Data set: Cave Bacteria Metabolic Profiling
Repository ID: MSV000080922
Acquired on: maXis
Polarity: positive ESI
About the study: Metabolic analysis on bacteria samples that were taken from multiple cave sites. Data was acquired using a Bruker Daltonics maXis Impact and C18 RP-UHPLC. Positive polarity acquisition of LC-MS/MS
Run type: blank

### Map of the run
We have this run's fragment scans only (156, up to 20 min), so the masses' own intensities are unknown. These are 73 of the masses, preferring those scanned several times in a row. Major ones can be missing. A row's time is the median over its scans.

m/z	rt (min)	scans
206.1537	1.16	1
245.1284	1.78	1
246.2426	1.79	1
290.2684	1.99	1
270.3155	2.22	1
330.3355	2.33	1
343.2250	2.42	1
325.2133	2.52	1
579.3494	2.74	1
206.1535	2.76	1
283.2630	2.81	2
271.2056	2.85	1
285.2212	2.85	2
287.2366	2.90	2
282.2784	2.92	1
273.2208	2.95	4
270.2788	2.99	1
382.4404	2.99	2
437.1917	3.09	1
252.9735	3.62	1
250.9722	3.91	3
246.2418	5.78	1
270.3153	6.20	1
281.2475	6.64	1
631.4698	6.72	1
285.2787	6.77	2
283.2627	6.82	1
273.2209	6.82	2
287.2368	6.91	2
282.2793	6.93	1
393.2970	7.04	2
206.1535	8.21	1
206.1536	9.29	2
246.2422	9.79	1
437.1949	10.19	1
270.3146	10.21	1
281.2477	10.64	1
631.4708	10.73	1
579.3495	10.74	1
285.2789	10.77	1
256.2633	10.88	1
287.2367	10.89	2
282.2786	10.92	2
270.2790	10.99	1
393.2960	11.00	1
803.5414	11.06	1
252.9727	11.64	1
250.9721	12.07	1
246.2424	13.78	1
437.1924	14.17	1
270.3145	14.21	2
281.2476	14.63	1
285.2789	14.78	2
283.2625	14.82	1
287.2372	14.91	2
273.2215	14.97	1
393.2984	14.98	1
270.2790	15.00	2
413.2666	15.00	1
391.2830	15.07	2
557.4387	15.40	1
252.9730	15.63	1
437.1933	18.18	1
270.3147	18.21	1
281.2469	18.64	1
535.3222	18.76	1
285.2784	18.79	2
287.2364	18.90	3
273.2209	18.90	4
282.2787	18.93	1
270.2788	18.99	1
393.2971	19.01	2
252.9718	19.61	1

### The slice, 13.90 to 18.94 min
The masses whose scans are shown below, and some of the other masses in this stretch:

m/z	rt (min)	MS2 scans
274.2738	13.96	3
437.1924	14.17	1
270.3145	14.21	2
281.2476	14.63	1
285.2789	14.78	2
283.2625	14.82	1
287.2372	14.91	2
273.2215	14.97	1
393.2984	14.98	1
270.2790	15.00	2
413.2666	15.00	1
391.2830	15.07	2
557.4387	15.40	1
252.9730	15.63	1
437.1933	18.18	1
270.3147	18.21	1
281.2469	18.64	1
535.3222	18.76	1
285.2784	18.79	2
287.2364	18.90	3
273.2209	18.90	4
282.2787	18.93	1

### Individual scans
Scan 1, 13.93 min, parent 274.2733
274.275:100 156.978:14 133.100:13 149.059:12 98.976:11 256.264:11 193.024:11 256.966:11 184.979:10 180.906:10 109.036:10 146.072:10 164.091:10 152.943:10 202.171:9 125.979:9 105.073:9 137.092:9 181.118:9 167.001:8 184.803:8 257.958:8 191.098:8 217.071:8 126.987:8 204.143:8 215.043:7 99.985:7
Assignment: Best ion formula, uncertain: C16H36NO2+. This scan alone may not settle the call.

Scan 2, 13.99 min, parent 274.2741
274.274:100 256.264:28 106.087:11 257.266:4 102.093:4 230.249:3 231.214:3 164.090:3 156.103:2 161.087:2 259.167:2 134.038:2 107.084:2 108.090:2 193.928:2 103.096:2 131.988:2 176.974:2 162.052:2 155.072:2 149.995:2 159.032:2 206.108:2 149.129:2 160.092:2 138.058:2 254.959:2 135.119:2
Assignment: Best ion formula, uncertain: C16H36NO2+.
Peak formulas, by exact mass: 102.093 = C5H12NO+ | 106.087 = C4H12NO2+ | 107.084 = C8H11+ | 230.249 = C14H32NO+ (loss of C2H4O) | 256.264 = C16H34NO+ (loss of H2O) | 274.274 = precursor

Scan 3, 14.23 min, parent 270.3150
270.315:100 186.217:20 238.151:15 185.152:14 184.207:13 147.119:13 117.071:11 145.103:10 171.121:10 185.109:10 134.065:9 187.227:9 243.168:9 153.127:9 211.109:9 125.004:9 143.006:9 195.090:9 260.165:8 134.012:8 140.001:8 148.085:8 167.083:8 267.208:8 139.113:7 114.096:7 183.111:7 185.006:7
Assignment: Best ion formula, uncertain: C18H40N+.

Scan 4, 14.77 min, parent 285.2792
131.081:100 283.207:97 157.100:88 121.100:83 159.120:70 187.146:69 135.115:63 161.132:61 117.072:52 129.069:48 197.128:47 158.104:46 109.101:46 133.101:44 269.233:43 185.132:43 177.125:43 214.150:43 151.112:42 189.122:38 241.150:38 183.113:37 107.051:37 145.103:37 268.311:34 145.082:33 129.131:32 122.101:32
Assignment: Best ion formula, uncertain: C18H37O2+. This scan alone may not settle the call. Much of the strong signal is not assigned to this ion.

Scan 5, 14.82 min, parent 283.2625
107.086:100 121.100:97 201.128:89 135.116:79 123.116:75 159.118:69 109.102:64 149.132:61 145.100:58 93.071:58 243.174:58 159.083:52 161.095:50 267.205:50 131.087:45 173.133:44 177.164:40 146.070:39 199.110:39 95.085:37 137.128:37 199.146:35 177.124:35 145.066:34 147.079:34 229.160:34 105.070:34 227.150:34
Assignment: Best ion formula, uncertain: C18H35O2+. Much of the strong signal is not assigned to this ion.

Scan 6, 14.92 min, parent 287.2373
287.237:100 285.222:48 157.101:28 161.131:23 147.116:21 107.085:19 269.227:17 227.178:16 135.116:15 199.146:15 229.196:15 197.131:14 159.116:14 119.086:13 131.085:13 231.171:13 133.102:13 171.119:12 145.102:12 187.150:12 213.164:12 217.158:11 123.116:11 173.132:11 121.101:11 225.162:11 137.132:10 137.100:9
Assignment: Composition C20H31O+; not identified further.
Peak formulas, by exact mass: 107.085 = C8H11+ | 119.086 = C9H11+ | 121.101 = C9H13+ | 123.116 = C9H15+ | 131.085 = C10H11+ | 133.102 = C10H13+ | 135.116 = C10H15+ | 137.132 = C10H17+ | 145.102 = C11H13+ | 147.116 = C11H15+ | 157.101 = C12H13+ | 159.116 = C12H15+ | 161.131 = C12H17+ | 171.119 = C13H15+ | 173.132 = C13H17+ | 187.150 = C14H19+ | 199.146 = C15H19+ (loss of C5H12O) | 213.164 = C16H21+ (loss of C4H10O) | 217.158 = C15H21O+ (loss of C5H10) | 225.162 = C17H21+ | 227.178 = C17H23+ (loss of C3H8O) | 229.196 = C17H25+ (loss of C3H6O) | 269.227 = C20H29+ (loss of H2O) | 287.237 = precursor

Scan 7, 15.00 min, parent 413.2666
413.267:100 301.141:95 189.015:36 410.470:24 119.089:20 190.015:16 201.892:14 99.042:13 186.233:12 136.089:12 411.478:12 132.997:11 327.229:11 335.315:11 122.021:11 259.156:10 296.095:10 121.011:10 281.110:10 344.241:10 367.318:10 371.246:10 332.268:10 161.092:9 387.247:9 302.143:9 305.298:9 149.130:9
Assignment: Best ion formula, uncertain: C24H38NaO4+.

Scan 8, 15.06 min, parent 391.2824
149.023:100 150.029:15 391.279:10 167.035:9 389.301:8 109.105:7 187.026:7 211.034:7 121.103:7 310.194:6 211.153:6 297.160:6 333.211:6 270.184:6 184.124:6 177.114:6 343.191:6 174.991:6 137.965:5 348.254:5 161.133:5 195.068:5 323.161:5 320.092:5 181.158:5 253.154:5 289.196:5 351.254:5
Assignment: C24H39O4+; most likely C24H38O4 as [M+H]+. No structure assigned. Class: Benzene and substituted derivatives.
Peak formulas, by exact mass: 149.023 = C8H5O3+ | 161.133 = C12H17+ | 167.035 = C8H7O4+ | 181.158 = C12H21O+ | 289.196 = C22H25+ | 351.254 = C21H35O4+ (loss of C3H4)

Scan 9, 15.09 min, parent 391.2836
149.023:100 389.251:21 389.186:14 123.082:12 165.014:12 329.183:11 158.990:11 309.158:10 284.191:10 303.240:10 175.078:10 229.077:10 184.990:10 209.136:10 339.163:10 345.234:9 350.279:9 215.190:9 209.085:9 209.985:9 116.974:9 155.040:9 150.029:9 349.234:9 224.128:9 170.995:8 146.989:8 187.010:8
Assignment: Best ion formula, uncertain: C24H39O4+. Class: Benzene and substituted derivatives.
Ranked candidates for C24H38O4 [M+H]+: 0.10 2-O-octan-3-yl 1-O-octyl benzene-1,2-dicarboxylate, CCCCCCCCOC(=O)c1ccccc1C(=O)OC(CC)CCCCC | 0.05 2-(2-hexyldecoxycarbonyl)benzoic acid, CCCCCCCCC(CCCCCC)COC(=O)c1ccccc1C(=O)O | 0.04 1-O-heptyl 2-O-(7-methyloctyl) benzene-1,2-dicarboxylate, CCCCCCCOC(=O)c1ccccc1C(=O)OCCCCCCC(C)C | 0.03 Di-n-2-propylpentylphthalate, CCCC(CCC)COC(=O)c1ccccc1C(=O)OCC(CCC)CCC | 0.78 other
Peak formulas, by exact mass: 123.082 = C8H11O+ | 149.023 = C8H5O3+ | 349.234 = C21H33O4+ (loss of C3H6)

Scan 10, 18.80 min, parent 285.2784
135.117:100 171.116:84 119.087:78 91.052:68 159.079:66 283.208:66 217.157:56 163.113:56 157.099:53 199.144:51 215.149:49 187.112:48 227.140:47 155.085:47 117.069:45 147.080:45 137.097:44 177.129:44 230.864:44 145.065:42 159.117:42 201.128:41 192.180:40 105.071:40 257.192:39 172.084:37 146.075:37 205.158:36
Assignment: Best ion formula, uncertain: C18H37O2+. This scan alone may not settle the call. Much of the strong signal is not assigned to this ion.

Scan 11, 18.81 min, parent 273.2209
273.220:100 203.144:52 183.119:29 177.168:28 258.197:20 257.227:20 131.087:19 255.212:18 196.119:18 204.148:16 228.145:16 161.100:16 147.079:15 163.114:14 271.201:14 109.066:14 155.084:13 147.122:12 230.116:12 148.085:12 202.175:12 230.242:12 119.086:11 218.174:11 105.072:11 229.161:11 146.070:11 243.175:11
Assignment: Best ion formula, uncertain: C19H29O+. Much of the strong signal is not assigned to this ion.

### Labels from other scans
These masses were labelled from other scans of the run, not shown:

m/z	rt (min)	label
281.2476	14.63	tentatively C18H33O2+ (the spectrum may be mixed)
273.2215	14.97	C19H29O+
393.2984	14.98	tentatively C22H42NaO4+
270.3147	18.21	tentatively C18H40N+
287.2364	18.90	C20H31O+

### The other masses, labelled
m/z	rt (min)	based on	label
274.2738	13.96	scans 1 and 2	tentatively C16H36NO2+
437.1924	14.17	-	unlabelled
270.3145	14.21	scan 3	tentatively C18H40N+
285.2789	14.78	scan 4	tentatively C18H37O2+ (the spectrum may be mixed)
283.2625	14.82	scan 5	tentatively C18H35O2+ (the spectrum may be mixed)
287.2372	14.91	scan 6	C20H31O+
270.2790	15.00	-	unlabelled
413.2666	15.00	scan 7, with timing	probably [M+Na]+ of the molecule that gives 391.2830 (C24H38O4)
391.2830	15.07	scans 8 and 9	probably C24H38O4 [M+H]+
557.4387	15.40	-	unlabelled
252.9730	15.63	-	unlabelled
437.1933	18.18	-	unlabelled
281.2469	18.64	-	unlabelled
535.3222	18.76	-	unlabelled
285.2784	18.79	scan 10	tentatively C18H37O2+ (the spectrum may be mixed)
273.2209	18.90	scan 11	tentatively C19H29O+ (the spectrum may be mixed)
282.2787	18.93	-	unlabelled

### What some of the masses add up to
- At 15.07 min, 2 masses probably come from one molecule, C24H38O4: 391.2830 [M+H]+ and 413.2666 [M+Na]+.